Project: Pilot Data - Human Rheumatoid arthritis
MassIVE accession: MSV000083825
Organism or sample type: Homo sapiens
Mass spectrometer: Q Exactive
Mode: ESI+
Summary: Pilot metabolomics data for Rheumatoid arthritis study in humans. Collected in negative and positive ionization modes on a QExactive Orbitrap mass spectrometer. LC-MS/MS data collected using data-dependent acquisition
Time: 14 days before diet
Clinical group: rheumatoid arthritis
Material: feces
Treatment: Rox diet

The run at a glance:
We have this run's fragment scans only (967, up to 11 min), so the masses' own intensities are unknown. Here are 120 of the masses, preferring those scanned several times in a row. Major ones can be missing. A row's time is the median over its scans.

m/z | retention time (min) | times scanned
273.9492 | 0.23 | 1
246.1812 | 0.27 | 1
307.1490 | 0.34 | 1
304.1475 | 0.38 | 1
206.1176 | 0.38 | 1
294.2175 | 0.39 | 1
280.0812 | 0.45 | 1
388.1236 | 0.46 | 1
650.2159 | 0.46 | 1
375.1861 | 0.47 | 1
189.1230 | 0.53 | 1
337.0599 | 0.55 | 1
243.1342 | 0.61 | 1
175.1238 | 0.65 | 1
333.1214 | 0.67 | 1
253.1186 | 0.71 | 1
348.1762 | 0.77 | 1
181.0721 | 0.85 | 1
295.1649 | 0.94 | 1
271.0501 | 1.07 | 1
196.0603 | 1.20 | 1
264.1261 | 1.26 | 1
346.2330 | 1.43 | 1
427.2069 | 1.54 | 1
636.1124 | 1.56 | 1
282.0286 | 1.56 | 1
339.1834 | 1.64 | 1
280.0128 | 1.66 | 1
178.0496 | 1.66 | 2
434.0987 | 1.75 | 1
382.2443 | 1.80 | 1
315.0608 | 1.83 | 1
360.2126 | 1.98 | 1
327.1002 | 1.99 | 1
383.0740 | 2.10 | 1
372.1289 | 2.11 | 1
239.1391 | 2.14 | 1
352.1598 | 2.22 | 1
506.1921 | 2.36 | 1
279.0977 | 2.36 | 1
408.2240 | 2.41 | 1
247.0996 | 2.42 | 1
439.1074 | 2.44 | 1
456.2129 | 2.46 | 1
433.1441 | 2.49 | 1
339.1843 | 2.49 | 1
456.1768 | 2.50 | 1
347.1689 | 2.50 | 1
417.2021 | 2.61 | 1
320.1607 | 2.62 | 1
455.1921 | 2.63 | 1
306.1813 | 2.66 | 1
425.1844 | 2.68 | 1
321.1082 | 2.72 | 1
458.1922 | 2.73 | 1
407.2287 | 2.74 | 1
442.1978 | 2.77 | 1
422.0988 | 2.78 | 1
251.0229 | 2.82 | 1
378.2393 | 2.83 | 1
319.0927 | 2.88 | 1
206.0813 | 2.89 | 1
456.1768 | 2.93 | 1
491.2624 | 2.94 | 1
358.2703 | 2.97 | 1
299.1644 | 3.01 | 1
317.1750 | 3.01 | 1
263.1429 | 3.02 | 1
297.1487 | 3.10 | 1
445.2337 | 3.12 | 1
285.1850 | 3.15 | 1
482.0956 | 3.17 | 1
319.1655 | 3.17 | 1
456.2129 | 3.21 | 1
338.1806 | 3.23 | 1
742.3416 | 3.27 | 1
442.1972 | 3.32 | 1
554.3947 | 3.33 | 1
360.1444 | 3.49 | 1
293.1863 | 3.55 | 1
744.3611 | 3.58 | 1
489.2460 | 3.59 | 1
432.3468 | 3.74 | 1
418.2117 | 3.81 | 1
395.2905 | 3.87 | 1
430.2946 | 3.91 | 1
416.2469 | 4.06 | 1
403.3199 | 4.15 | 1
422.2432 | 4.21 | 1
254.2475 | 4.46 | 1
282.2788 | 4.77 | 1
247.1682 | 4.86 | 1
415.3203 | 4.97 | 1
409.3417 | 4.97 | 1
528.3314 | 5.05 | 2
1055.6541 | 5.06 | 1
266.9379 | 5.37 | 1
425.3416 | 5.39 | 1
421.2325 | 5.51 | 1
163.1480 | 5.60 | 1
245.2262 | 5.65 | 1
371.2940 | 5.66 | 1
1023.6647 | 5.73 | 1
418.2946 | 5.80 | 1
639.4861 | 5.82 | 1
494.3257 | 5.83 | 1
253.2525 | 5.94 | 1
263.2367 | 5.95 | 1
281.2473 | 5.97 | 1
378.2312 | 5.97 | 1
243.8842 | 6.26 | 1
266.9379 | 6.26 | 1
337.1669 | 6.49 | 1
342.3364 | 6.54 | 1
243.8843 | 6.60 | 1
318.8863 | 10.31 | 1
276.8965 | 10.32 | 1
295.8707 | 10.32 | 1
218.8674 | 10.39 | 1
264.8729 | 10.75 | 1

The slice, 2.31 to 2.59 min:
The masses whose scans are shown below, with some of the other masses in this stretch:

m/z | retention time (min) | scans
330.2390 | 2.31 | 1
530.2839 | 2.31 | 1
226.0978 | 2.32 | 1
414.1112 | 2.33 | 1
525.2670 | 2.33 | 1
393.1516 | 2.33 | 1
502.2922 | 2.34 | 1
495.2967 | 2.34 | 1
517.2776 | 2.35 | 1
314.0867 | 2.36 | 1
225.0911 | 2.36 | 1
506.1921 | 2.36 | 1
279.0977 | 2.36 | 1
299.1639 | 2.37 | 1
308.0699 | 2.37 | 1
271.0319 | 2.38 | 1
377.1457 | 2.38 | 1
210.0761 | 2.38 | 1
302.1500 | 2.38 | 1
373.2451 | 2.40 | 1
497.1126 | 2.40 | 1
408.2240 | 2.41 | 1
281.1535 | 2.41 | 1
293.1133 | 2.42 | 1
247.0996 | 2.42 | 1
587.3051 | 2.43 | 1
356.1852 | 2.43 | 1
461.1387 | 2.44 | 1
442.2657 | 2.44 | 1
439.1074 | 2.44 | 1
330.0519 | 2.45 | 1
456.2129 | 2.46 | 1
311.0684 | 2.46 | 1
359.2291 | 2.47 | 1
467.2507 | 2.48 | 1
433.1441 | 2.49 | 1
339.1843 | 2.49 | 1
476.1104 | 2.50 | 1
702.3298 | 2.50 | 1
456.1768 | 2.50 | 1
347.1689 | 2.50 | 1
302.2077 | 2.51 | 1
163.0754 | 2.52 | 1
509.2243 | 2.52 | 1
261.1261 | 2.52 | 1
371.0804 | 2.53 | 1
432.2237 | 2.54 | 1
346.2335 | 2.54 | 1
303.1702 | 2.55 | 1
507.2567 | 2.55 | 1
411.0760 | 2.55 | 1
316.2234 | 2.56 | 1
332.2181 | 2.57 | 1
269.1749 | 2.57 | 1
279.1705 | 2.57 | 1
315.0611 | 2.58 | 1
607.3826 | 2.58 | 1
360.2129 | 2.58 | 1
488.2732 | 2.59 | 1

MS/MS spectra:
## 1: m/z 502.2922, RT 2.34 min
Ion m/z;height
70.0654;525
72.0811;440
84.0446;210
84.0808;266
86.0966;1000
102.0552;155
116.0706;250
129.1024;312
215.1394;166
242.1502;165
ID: Small ions: 129.1024 C6H13N2O+, 116.0706 C5H10NO2+, 102.0552 C4H8NO2+, 86.0966 C5H12N+, 84.0808 C5H10N+, 84.0446 C4H6NO+, 72.0811 C4H10N+, 70.0654 C4H8N+. Formula: undetermined. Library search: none.

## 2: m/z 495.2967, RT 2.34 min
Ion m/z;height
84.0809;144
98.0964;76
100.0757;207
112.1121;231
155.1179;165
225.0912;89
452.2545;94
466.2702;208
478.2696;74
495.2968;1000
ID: Ion C28H39N4O4+, likely [M+H]+ of C28H38N4O4; structure open. Class: Macrolactams.
Possible structures for C28H38N4O4 [M+H]+ (probability):
- O=C1CC2NCCCNCCCCN(CCCN1)C(=O)CCc1ccc(O)c(c1)Oc1ccc2cc1 (in silico): 0.18
- other: 0.82
Peak formulas, by exact mass:
- 495.2968 = C28H39N4O4+ (precursor)
- 478.2696 = C28H36N3O4+ (NH3 lost)
- 466.2702 = C27H36N3O4+ (CH3N lost)
- 452.2545 = C26H34N3O4+ (C2H5N lost)
- 225.0912 = C15H13O2+
- 155.1179 = C8H15N2O+
- 112.1121 = C7H14N+
- 100.0757 = C5H10NO+
- 98.0964 = C6H12N+
- 84.0809 = C5H10N+

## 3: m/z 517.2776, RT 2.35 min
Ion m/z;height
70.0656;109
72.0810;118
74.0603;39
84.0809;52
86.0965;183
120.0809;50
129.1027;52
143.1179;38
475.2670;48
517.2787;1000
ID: Comes out with scan 2, and together they fit one molecule, C28H38N4O4, as [M+H]+ there and [M+Na]+ here. So this ion is probably C28H38N4NaO4+.
Peak formulas, by exact mass:
- 517.2787 = C28H38N4NaO4+ (precursor)
- 475.2670 = C26H36N4NaO3+ (C2H2O lost)
- 143.1179 = C7H15N2O+
- 129.1027 = C6H13N2O+
- 120.0809 = C8H10N+
- 86.0965 = C5H12N+
- 84.0809 = C5H10N+
- 74.0603 = C3H8NO+
- 72.0810 = C4H10N+
- 70.0656 = C4H8N+

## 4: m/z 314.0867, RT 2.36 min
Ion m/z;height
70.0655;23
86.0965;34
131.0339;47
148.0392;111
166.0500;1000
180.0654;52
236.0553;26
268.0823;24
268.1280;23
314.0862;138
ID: Tentatively CC(O)(CC(Nc1cc(C(=O)O)ccc1O)C(=O)O)C(=O)O or a related isomer (C13H15NO8, [M+H]+). Class: Carboxylic acids and derivatives.
Possible structures for C13H15NO8 [M+H]+ (probability):
- CC(O)(CC(Nc1cc(C(=O)O)ccc1O)C(=O)O)C(=O)O: 0.37
- other: 0.63
Peak formulas, by exact mass:
- 314.0862 = C13H16NO8+ (precursor)
- 180.0654 = C9H10NO3+ (C4H6O5 lost)
- 166.0500 = C8H8NO3+ (C5H8O5 lost)
- 148.0392 = C8H6NO2+ (C5H10O6 lost)
- 131.0339 = C5H7O4+ (C8H9NO4 lost)

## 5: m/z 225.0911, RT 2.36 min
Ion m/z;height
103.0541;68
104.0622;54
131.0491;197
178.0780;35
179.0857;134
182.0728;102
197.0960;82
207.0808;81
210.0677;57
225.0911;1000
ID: The ion is best explained as C15H13O2+.
Peak formulas, by exact mass:
- 225.0911 = C15H13O2+ (precursor)
- 210.0677 = C14H10O2+•
- 207.0808 = C15H11O+ (H2O lost)
- 197.0960 = C14H13O+ (CO lost)
- 182.0728 = C13H10O+•
- 179.0857 = C14H11+ (CH2O2 lost)
- 178.0780 = C14H10+•
- 131.0491 = C9H7O+ (C6H6O lost)
- 104.0622 = C8H8+•
- 103.0541 = C8H7+ (C7H6O2 lost)

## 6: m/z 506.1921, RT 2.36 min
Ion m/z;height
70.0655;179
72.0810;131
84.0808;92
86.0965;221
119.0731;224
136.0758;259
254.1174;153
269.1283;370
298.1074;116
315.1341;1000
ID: Tentative composition C27H28N3O7+. Class: Carboxylic acids and derivatives.
Possible structures for C27H27N3O7 [M+H]+ (probability):
- NC1Cc2ccc(O)c(c2)Oc2ccc(cc2)CC(C(=O)O)NC(=O)C(Cc2ccc(O)cc2)NC1=O (in silico): 0.12
- other: 0.88
Peak formulas, by exact mass:
- 315.1341 = C17H19N2O4+ (C10H9NO3 lost)
- 298.1074 = C17H16NO4+
- 269.1283 = C16H17N2O2+
- 254.1174 = C16H16NO2+
- 136.0758 = C8H10NO+
- 119.0731 = C8H9N+•
- 86.0965 = C5H12N+
- 84.0808 = C5H10N+
- 72.0810 = C4H10N+
- 70.0655 = C4H8N+

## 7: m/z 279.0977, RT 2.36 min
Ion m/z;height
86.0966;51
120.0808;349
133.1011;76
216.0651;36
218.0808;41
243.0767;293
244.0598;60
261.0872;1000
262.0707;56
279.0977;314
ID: Composition C13H15N2O5+; not identified further.
Peak formulas, by exact mass:
- 279.0977 = C13H15N2O5+ (precursor)
- 262.0707 = C13H12NO5+ (NH3 lost)
- 261.0872 = C13H13N2O4+ (H2O lost)
- 244.0598 = C13H10NO4+ (H2O + NH3 lost)
- 243.0767 = C13H11N2O3+ (2 H2O lost)
- 218.0808 = C12H12NO3+ (CH3NO2 lost)
- 133.1011 = C10H13+ (C3H2N2O5 lost)
- 120.0808 = C8H10N+ (C5H5NO5 lost)

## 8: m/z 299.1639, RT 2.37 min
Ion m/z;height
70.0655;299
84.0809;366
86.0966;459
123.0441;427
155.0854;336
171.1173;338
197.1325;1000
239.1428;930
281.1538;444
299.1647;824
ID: Neutral losses: H2O to 281.1538, C2H4O2 to 239.1428. Small ions: 171.1173 C13H15+, 155.0854 C12H11+, 123.0441 C7H7O2+, 86.0966 C5H12N+, 84.0809 C5H10N+, 70.0655 C4H8N+. Formula: undetermined. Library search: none.

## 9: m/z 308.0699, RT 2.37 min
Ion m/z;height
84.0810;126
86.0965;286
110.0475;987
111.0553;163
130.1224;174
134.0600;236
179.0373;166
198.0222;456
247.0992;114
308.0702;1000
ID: Tentatively N-[4-[(3-hydroxy-2-pyridinyl)sulfamoyl]phenyl]acetamide, CC(=O)Nc1ccc(S(=O)(=O)Nc2ncccc2O)cc1 (C13H13N3O4S, [M+H]+). Class: Benzene and substituted derivatives.
Possible structures for C13H13N3O4S [M+H]+ (probability):
- N-[4-[(3-hydroxy-2-pyridinyl)sulfamoyl]phenyl]acetamide, CC(=O)Nc1ccc(S(=O)(=O)Nc2ncccc2O)cc1: 0.57
- N-[4-[(5-hydroxy-2-pyridinyl)sulfamoyl]phenyl]acetamide, CC(=O)Nc1ccc(S(=O)(=O)Nc2ccc(O)cn2)cc1: 0.08
- other: 0.35
Peak formulas, by exact mass:
- 308.0702 = C13H14N3O4S+ (precursor)
- 198.0222 = C8H8NO3S+ (C5H6N2O lost)
- 134.0600 = C8H8NO+ (C5H6N2O3S lost)
- 111.0553 = C5H7N2O+ (C8H7NO3S lost)
- 110.0475 = C5H6N2O+•
- 84.0810 = C5H10N+

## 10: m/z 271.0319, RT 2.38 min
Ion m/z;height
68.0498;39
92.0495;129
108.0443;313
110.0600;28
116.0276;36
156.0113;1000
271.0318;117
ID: [M+H]+, C9H10N4O2S2, Cc1nnc(NS(=O)(=O)c2ccc(N)cc2)s1, sulfamethizole [level 2]. Class: Benzenoids / Benzene and substituted derivatives.
Peak formulas, by exact mass:
- 271.0318 = C9H11N4O2S2+ (precursor)
- 156.0113 = C6H6NO2S+ from *S(=O)(=O)c1ccc(N)cc1
- 116.0276 = C3H6N3S+ (C6H5NO2S lost)
- 110.0600 = C6H8NO+ (C3H3N3OS2 lost)
- 108.0443 = C6H6NO+ (C3H5N3OS2 lost)
- 92.0495 = C6H6N+ from *c1ccc(N)cc1

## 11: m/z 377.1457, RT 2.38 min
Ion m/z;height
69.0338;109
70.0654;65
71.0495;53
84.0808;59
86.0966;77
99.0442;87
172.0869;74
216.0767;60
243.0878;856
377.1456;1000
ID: Neutral formula C17H20N4O6 ([M+H]+); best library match Riboflavin, SMILES Cc1cc2nc3c(=O)[nH]c(=O)nc-3n(CC(O)C(O)C(O)CO)c2cc1C. (Organoheterocyclic compounds > Pteridines and derivatives).
Peak formulas, by exact mass:
- 377.1456 = C17H21N4O6+ (precursor)
- 243.0878 = C12H11N4O2+ from *n1c2nc(=O)[nH]c(=O)c-2nc2cc(C)c(C)cc21
- 216.0767 = C11H10N3O2+ (C6H11NO4 lost)
- 172.0869 = C10H10N3+
- 99.0442 = C5H7O2+
- 71.0495 = C4H7O+
- 69.0338 = C4H5O+

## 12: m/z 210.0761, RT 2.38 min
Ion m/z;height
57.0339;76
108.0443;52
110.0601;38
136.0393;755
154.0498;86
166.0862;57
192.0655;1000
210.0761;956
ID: [M+H]+ of C10H11NO4, probably 2-hydroxy-5-(propanoylamino)benzoic acid, CCC(=O)Nc1ccc(O)c(C(=O)O)c1. Class: Benzene and substituted derivatives.
Possible structures for C10H11NO4 [M+H]+ (probability):
- 2-hydroxy-5-(propanoylamino)benzoic acid, CCC(=O)Nc1ccc(O)c(C(=O)O)c1: 0.75
- 5-amino-2-hydroxy-3-propanoylbenzoic acid, CCC(=O)c1cc(N)cc(C(=O)O)c1O: 0.05
- other: 0.20
Peak formulas, by exact mass:
- 210.0761 = C10H12NO4+ (precursor)
- 192.0655 = C10H10NO3+ (H2O lost)
- 166.0862 = C9H12NO2+ (CO2 lost)
- 154.0498 = C7H8NO3+ from *Nc1ccc(O)c(C(=O)O)c1
- 136.0393 = C7H6NO2+ (C3H6O2 lost)
- 108.0443 = C6H6NO+ (C4H6O3 lost)
- 57.0339 = C3H5O+ (C7H7NO3 lost)

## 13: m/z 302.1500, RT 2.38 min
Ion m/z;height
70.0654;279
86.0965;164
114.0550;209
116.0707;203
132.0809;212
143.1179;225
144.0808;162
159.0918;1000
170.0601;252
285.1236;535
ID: C16H19N3O3, [M+H]+: trp-pro or an isomer (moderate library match). NC(Cc1c[nH]c2ccccc12)C(=O)N1CCCC1C(=O)O. Belongs to Carboxylic acids and derivatives.
Peak formulas, by exact mass:
- 285.1236 = C16H17N2O3+ (NH3 lost)
- 170.0601 = C11H8NO+ (C5H12N2O2 lost)
- 159.0918 = C10H11N2+ (C6H9NO3 lost)
- 144.0808 = C10H10N+ (C6H10N2O3 lost)
- 132.0809 = C9H10N+ (C7H10N2O3 lost)

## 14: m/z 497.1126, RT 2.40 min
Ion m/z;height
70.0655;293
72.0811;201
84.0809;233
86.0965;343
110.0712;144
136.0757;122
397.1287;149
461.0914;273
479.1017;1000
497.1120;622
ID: Neutral losses: H2O to 479.1017, 2 H2O to 461.0914. Small ions: 136.0757 C8H10NO+, 110.0712 C5H8N3+, 86.0965 C5H12N+, 84.0809 C5H10N+, 72.0811 C4H10N+, 70.0655 C4H8N+. Tentative formulas, best first: C23H21N4O7S+ 0.26. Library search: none.

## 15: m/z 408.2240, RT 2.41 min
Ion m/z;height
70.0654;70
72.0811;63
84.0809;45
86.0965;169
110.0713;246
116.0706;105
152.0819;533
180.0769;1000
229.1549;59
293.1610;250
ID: Ion C19H30N5O5+, likely [M+H]+ of C19H29N5O5; structure open.
Possible structures for C19H29N5O5 [M+H]+ (probability):
- CC(=O)NC(Cc1cnc[nH]1)C(=O)NC(CC(C)C)C(=O)N1CCCC1C(=O)O (in silico): 0.13
- CCC(C)C(NC(=O)C(Cc1cnc[nH]1)NC(C)=O)C(=O)N1CCCC1C(=O)O (in silico): 0.06
- other: 0.81
Peak formulas, by exact mass:
- 293.1610 = C14H21N4O3+ (C5H9NO2 lost)
- 229.1549 = C11H21N2O3+ (C8H9N3O2 lost)
- 180.0769 = C8H10N3O2+
- 152.0819 = C7H10N3O+
- 116.0706 = C5H10NO2+
- 110.0713 = C5H8N3+
- 86.0965 = C5H12N+
- 84.0809 = C5H10N+
- 72.0811 = C4H10N+
- 70.0654 = C4H8N+

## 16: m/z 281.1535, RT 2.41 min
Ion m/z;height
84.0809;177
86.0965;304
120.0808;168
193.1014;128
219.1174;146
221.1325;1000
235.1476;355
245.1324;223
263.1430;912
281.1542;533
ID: Neutral losses: H2O to 263.1430, 2 H2O to 245.1324, CH2O2 to 235.1476, C2H4O2 to 221.1325. Small ions: 120.0808 C8H10N+, 86.0965 C5H12N+, 84.0809 C5H10N+. Formula: undetermined. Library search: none.

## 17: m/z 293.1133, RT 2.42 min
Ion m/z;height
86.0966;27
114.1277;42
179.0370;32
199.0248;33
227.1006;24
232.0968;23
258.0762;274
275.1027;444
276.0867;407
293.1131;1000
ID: Composition C14H17N2O5+; not identified further.
Peak formulas, by exact mass:
- 293.1131 = C14H17N2O5+ (precursor)
- 276.0867 = C14H14NO5+ (NH3 lost)
- 275.1027 = C14H15N2O4+ (H2O lost)
- 258.0762 = C14H12NO4+ (H2O + NH3 lost)
- 232.0968 = C13H14NO3+ (CH3NO2 lost)
- 86.0966 = C5H12N+

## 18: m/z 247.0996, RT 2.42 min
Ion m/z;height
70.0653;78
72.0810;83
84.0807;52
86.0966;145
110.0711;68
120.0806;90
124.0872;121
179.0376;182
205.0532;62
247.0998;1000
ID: Ion C14H16ClN2+, likely [M+H]+ of C14H15ClN2; structure open. Class: Quinolines and derivatives. A better scan would help confirm this.
Peak formulas, by exact mass:
- 247.0998 = C14H16ClN2+ (precursor)
- 205.0532 = C11H10ClN2+ (C3H6 lost)
- 179.0376 = C9H8ClN2+ (C5H8 lost)
- 120.0806 = C8H10N+ (C6H6ClN lost)
- 86.0966 = C5H12N+ (C9H4ClN lost)
- 84.0807 = C5H10N+ (C9H6ClN lost)
- 72.0810 = C4H10N+ (C10H6ClN lost)
- 70.0653 = C4H8N+ (C10H8ClN lost)

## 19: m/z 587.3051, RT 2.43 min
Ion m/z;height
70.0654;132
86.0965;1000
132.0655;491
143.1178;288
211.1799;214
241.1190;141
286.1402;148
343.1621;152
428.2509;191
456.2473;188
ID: Ion C25H43N6O10+, likely [M+H]+ of C25H42N6O10; structure open.
Peak formulas, by exact mass:
- 343.1621 = C14H23N4O6+
- 286.1402 = C12H20N3O5+
- 211.1799 = C12H23N2O+
- 143.1178 = C7H15N2O+
- 132.0655 = C5H10NO3+
- 86.0965 = C5H12N+
- 70.0654 = C4H8N+

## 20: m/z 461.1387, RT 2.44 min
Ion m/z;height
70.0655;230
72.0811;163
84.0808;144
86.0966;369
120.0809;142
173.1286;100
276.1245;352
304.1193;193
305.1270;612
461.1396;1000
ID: Small ions: 173.1286 C8H17N2O2+, 120.0809 C8H10N+, 86.0966 C5H12N+, 84.0808 C5H10N+, 72.0811 C4H10N+, 70.0655 C4H8N+. Formula: undetermined. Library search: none.

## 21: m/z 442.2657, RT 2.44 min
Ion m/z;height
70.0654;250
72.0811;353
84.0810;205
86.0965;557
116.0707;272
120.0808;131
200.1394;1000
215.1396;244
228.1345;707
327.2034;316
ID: Ion C20H36N5O6+, likely [M+H]+ of C20H35N5O6; structure open. Class: Carboxylic acids and derivatives.
Possible structures for C20H35N5O6 [M+H]+ (probability):
- CCC(C)C(NC(=O)C(N)CC(N)=O)C(=O)NC(C(=O)N1CCCC1C(=O)O)C(C)C (in silico): 0.10
- CC(C)CC(NC(=O)C(N)CC(N)=O)C(=O)NC(C(=O)N1CCCC1C(=O)O)C(C)C (in silico): 0.03
- other: 0.87
Peak formulas, by exact mass:
- 327.2034 = C15H27N4O4+ (C5H9NO2 lost)
- 228.1345 = C10H18N3O3+
- 215.1396 = C10H19N2O3+
- 200.1394 = C9H18N3O2+
- 120.0808 = C8H10N+
- 116.0707 = C5H10NO2+
- 86.0965 = C5H12N+
- 84.0810 = C5H10N+
- 72.0811 = C4H10N+
- 70.0654 = C4H8N+

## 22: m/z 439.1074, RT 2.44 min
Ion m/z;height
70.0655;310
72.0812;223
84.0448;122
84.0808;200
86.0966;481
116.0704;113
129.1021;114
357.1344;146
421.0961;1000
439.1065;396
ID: Neutral losses: H2O to 421.0961. Small ions: 129.1021 C6H13N2O+, 116.0704 C5H10NO2+, 86.0966 C5H12N+, 84.0808 C5H10N+, 84.0448 C4H6NO+, 72.0812 C4H10N+, 70.0655 C4H8N+. Tentative formulas, best first: C15H20N4NaO10+ 0.29; C21H19N4O5S+ 0.18. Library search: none.

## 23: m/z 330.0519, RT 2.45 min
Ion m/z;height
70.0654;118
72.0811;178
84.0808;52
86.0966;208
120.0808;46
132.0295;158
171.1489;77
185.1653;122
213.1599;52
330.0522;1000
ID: Appears at about the same time as scan 9, and together they fit one molecule, C13H13N3O4S, as [M+H]+ there and [M+Na]+ here. The ion is then C13H13N3NaO4S+.

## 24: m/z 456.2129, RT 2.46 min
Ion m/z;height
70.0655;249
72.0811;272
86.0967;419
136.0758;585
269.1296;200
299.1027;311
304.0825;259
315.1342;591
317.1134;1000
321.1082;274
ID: Tentative composition C24H30N3O6+.
Peak formulas, by exact mass:
- 321.1082 = C15H17N2O6+ (C9H13N lost)
- 317.1134 = C16H17N2O5+ (C8H13NO lost)
- 315.1342 = C17H19N2O4+ (C7H11NO2 lost)
- 304.0825 = C15H14NO6+ (C9H16N2 lost)
- 299.1027 = C16H15N2O4+ (C8H15NO2 lost)
- 269.1296 = C16H17N2O2+ (C8H13NO4 lost)
- 136.0758 = C8H10NO+
- 86.0967 = C5H12N+
- 72.0811 = C4H10N+
- 70.0655 = C4H8N+

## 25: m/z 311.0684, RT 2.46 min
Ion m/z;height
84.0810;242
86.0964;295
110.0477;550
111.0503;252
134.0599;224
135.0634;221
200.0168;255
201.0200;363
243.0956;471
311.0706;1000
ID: Small ions: 86.0964 C5H12N+, 84.0810 C5H10N+. Formula: undetermined. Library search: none.

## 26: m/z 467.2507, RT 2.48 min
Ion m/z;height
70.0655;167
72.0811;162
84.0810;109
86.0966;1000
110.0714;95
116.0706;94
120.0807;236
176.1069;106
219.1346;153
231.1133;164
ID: Ion C22H35N4O7+, likely [M+H]+ of C22H34N4O7; structure open. Class: Polypeptides.
Possible structures for C22H34N4O7 [M+H]+ (probability):
- CCC(C)C(NC(=O)C(NC(=O)C(N)Cc1ccccc1)C(C)O)C(=O)NC(CO)C(=O)O (in silico): 0.15
- other: 0.85
Peak formulas, by exact mass:
- 231.1133 = C13H15N2O2+
- 219.1346 = C9H19N2O4+
- 176.1069 = C11H14NO+
- 120.0807 = C8H10N+
- 116.0706 = C5H10NO2+
- 110.0714 = C5H8N3+
- 86.0966 = C5H12N+
- 84.0810 = C5H10N+
- 72.0811 = C4H10N+
- 70.0655 = C4H8N+

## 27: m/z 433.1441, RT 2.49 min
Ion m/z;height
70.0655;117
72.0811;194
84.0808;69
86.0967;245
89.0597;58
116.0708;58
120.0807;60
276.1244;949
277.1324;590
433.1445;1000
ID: Small ions: 120.0807 C8H10N+, 116.0708 C5H10NO2+, 89.0597 C4H9O2+, 86.0967 C5H12N+, 84.0808 C5H10N+, 72.0811 C4H10N+, 70.0655 C4H8N+. Formula: undetermined. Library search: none.

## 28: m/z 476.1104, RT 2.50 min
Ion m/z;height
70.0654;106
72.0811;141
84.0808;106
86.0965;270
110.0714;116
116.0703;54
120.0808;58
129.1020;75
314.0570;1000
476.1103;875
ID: Neutral losses: C6H10O5 to 314.0570. Small ions: 129.1020 C6H13N2O+, 120.0808 C8H10N+, 116.0703 C5H10NO2+, 110.0714 C5H8N3+, 86.0965 C5H12N+, 84.0808 C5H10N+, 72.0811 C4H10N+, 70.0654 C4H8N+. Formula: undetermined. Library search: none.

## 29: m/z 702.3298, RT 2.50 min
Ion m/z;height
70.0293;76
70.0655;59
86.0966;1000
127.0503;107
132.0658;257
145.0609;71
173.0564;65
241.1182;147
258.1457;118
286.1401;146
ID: Small ions: 145.0609 C5H9N2O3+, 132.0658 C5H10NO3+, 127.0503 C5H7N2O2+, 86.0966 C5H12N+, 70.0655 C4H8N+, 70.0293 C3H4NO+. Formula: undetermined. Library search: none.

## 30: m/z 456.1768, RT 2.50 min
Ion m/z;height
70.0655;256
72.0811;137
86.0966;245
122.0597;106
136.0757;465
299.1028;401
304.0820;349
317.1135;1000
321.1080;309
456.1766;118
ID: Small ions: 136.0757 C8H10NO+, 122.0597 C7H8NO+, 86.0966 C5H12N+, 72.0811 C4H10N+, 70.0655 C4H8N+. Tentative formulas, best first: C23H26N3O7+ 0.41. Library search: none.

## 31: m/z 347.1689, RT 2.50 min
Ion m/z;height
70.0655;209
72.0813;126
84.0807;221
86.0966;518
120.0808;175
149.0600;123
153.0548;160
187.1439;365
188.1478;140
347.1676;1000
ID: Small ions: 153.0548 C8H9O3+, 120.0808 C8H10N+, 86.0966 C5H12N+, 84.0807 C5H10N+, 72.0813 C4H10N+, 70.0655 C4H8N+. Formula: undetermined. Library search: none.

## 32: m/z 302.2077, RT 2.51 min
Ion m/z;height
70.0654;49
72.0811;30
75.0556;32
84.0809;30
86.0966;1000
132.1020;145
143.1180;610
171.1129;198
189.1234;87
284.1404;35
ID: Ion C14H28N3O4+, likely [M+H]+ of C14H27N3O4; structure open.
Possible structures for C14H27N3O4 [M+H]+ (probability):
- Gly-Ile-Ile, CCC(C)C(NC(=O)C(NC(=O)CN)C(C)CC)C(=O)O: 0.17
- Gly-Leu-Ile, CCC(C)C(NC(=O)C(CC(C)C)NC(=O)CN)C(=O)O: 0.05
- Gly-Ile-Leu, CCC(C)C(NC(=O)CN)C(=O)NC(CC(C)C)C(=O)O: 0.04
- other: 0.74
Peak formulas, by exact mass:
- 189.1234 = C8H17N2O3+ (C6H11NO lost)
- 171.1129 = C8H15N2O2+ (C6H13NO2 lost)
- 143.1180 = C7H15N2O+ (C7H13NO3 lost)
- 132.1020 = C6H14NO2+ (C8H14N2O2 lost)
- 86.0966 = C5H12N+
- 70.0654 = C4H8N+

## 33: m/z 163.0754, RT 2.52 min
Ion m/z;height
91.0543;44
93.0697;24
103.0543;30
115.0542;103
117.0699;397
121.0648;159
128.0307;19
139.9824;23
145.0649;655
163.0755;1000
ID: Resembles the [M+H]+ spectrum of 1-acetyl-2,4-dimethoxybenzene (COc1ccc(C(C)=O)c(OC)c1, m/z 181.0859); the precursor differs by -H2O. (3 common, 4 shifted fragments) That gives C10H11O2+. Reads as water lost: an anhydro form, or an in-source dehydration ion of the same compound. The formula is firmer than the structure.
Peak formulas, by exact mass:
- 163.0755 = C10H11O2+ (precursor)
- 145.0649 = C10H9O+ (H2O lost)
- 121.0648 = C8H9O+ (C2H2O lost)
- 117.0699 = C9H9+ (CH2O2 lost)
- 103.0543 = C8H7+ (C2H4O2 lost)

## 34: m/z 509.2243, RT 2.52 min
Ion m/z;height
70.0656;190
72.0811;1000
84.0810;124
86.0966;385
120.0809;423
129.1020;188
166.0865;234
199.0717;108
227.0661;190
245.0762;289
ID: Ion C23H33N4O9+, likely [M+H]+ of C23H32N4O9; structure open. Class: Polypeptides.
Possible structures for C23H32N4O9 [M+H]+ (probability):
- CC(C)C(NC(=O)C(CC(=O)O)NC(=O)C(N)CCC(=O)O)C(=O)NC(Cc1ccccc1)C(=O)O (in silico): 0.17
- other: 0.83
Peak formulas, by exact mass:
- 245.0762 = C9H13N2O6+
- 227.0661 = C9H11N2O5+
- 199.0717 = C8H11N2O4+
- 166.0865 = C9H12NO2+
- 129.1020 = C6H13N2O+
- 120.0809 = C8H10N+
- 86.0966 = C5H12N+
- 84.0810 = C5H10N+
- 72.0811 = C4H10N+
- 70.0656 = C4H8N+

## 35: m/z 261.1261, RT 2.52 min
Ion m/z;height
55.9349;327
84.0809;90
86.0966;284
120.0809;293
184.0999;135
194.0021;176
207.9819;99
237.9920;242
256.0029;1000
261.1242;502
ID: Reads as iron adduct ion (FeC10H25N2O2+).

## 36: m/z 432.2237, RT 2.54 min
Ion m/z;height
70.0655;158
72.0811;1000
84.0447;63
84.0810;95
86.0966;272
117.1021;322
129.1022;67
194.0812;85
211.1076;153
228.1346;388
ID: [M+H]+ of C21H29N5O5; probably CC(C)C(N)C(=O)NC(CCC(N)=O)C(=O)NC(Cc1c[nH]c2ccccc12)C(=O)O or a near isomer. Class: Polypeptides.
Peak formulas, by exact mass:
- 228.1346 = C10H18N3O3+
- 211.1076 = C10H15N2O3+
- 194.0812 = C10H12NO3+
- 129.1022 = C6H13N2O+
- 117.1021 = C5H13N2O+
- 86.0966 = C5H12N+
- 84.0810 = C5H10N+
- 84.0447 = C4H6NO+
- 72.0811 = C4H10N+
- 70.0655 = C4H8N+

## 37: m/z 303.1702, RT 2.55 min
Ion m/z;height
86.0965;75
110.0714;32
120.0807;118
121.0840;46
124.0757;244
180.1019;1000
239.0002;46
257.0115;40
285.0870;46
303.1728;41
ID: Tentative composition C17H23N2O3+.
Peak formulas, by exact mass:
- 303.1728 = C17H23N2O3+ (precursor)
- 180.1019 = C10H14NO2+ (C7H9NO lost)
- 124.0757 = C7H10NO+ (C10H13NO2 lost)
- 120.0807 = C8H10N+ (C9H13NO3 lost)
- 86.0965 = C5H12N+

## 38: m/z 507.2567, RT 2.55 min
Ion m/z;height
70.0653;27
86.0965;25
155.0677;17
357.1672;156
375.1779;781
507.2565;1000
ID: Tentative composition C25H40NaO9+.
Peak formulas, by exact mass:
- 507.2565 = C25H40NaO9+ (precursor)
- 375.1779 = C19H28NaO6+ (C6H12O3 lost)
- 357.1672 = C19H26NaO5+ (C6H14O4 lost)

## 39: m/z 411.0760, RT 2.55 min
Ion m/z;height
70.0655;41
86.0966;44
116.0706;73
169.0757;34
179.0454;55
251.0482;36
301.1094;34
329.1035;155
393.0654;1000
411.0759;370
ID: Ion C19H15N4O5S+, likely [M+H]+ of C19H14N4O5S; structure open.
Peak formulas, by exact mass:
- 411.0759 = C19H15N4O5S+ (precursor)
- 393.0654 = C19H13N4O4S+ (H2O lost)
- 329.1035 = C19H13N4O2+ (H2O3S lost)
- 179.0454 = C8H7N2O3+

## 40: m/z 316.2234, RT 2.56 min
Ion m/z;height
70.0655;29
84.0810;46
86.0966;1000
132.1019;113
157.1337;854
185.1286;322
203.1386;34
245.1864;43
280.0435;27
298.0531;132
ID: Ion C15H30N3O4+, likely [M+H]+ of C15H29N3O4; structure open.
Possible structures for C15H29N3O4 [M+H]+ (probability):
- Ala-Ile-Ile, CCC(C)C(NC(=O)C(NC(=O)C(C)N)C(C)CC)C(=O)O: 0.08
- Ala-Ile-Leu, CCC(C)C(NC(=O)C(C)N)C(=O)NC(CC(C)C)C(=O)O: 0.06
- Ala-Leu-Ile, CCC(C)C(NC(=O)C(CC(C)C)NC(=O)C(C)N)C(=O)O: 0.05
- Ala-Leu-Leu, CC(C)CC(NC(=O)C(CC(C)C)NC(=O)C(C)N)C(=O)O: 0.03
- other: 0.78
Peak formulas, by exact mass:
- 245.1864 = C12H25N2O3+ (C3H5NO lost)
- 185.1286 = C9H17N2O2+ (C6H13NO2 lost)
- 157.1337 = C8H17N2O+ (C7H13NO3 lost)
- 132.1019 = C6H14NO2+ (C9H16N2O2 lost)
- 86.0966 = C5H12N+
- 84.0810 = C5H10N+

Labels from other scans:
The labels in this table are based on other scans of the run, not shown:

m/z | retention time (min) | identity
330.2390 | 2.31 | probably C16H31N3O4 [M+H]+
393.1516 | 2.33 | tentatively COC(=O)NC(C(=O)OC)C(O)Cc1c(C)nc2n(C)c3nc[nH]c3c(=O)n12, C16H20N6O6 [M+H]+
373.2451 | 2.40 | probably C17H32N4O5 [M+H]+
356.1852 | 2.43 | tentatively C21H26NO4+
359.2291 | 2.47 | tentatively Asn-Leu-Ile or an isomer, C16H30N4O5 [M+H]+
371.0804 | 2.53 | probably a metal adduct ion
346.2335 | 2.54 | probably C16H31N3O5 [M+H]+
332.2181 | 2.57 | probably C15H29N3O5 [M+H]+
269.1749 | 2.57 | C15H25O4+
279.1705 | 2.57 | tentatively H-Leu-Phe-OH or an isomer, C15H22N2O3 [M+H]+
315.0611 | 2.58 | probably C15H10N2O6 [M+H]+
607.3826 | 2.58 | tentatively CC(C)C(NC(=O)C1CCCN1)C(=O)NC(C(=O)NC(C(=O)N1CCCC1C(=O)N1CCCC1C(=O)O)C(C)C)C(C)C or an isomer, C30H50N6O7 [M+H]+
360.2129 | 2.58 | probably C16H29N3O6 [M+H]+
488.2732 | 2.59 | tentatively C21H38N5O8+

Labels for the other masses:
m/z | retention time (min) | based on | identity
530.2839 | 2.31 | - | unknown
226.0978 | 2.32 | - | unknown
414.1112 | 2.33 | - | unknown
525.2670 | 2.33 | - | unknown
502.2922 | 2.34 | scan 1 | unknown
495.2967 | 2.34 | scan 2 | probably C28H38N4O4 [M+H]+
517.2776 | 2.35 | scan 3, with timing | probably [M+Na]+ of the molecule that gives 495.2967 (C28H38N4O4)
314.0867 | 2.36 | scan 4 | tentatively CC(O)(CC(Nc1cc(C(=O)O)ccc1O)C(=O)O)C(=O)O or an isomer, C13H15NO8 [M+H]+
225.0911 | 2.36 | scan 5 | C15H13O2+
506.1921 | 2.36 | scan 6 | tentatively C27H28N3O7+
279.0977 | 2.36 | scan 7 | C13H15N2O5+
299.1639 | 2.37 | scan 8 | unknown
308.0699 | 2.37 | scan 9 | tentatively N-[4-[(3-hydroxy-2-pyridinyl)sulfamoyl]phenyl]acetamide, C13H13N3O4S [M+H]+
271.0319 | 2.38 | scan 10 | putatively sulfamethizole, C9H10N4O2S2 [M+H]+, often an added standard
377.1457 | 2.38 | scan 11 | putatively Riboflavin, C17H20N4O6 [M+H]+
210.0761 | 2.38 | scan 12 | likely 2-hydroxy-5-(propanoylamino)benzoic acid, C10H11NO4 [M+H]+
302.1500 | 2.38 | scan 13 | tentatively trp-pro or an isomer, C16H19N3O3 [M+H]+
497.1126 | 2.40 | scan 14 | unknown
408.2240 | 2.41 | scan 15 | probably C19H29N5O5 [M+H]+
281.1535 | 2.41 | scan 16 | unknown
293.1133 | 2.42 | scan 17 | C14H17N2O5+
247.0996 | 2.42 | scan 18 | probably C14H15ClN2 [M+H]+
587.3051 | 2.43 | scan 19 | probably C25H42N6O10 [M+H]+
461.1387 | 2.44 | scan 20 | unknown
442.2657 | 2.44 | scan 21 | probably C20H35N5O6 [M+H]+
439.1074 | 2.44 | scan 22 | unknown
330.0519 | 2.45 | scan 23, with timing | probably [M+Na]+ of the molecule that gives 308.0699 (C13H13N3O4S)
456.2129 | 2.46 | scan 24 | tentatively C24H30N3O6+
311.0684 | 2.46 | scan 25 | unknown
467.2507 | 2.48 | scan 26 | probably C22H34N4O7 [M+H]+
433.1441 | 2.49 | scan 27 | unknown
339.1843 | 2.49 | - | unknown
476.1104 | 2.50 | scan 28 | unknown
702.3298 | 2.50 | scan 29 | unknown
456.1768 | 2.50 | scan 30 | unknown
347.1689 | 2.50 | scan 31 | unknown
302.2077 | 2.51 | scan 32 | probably C14H27N3O4 [M+H]+
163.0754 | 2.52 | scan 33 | C10H11O2+
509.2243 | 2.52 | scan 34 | probably C23H32N4O9 [M+H]+
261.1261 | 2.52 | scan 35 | probably an iron adduct ion
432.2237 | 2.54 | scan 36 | likely CC(C)C(N)C(=O)NC(CCC(N)=O)C(=O)NC(Cc1c[nH]c2ccccc12)C(=O)O or an isomer, C21H29N5O5 [M+H]+
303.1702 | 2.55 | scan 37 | tentatively C17H23N2O3+
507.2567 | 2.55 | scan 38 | tentatively C25H40NaO9+
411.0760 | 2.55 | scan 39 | probably C19H14N4O5S [M+H]+
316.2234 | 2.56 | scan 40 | probably C15H29N3O4 [M+H]+

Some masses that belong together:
- At 2.34 min, 2 masses probably come from one molecule, C28H38N4O4: 495.2967 [M+H]+ and 517.2776 [M+Na]+.
- At 2.37 min, 2 masses probably come from one molecule, tentatively N-[4-[(3-hydroxy-2-pyridinyl)sulfamoyl]phenyl]acetamide (C13H13N3O4S): 308.0699 [M+H]+ and 330.0519 [M+Na]+.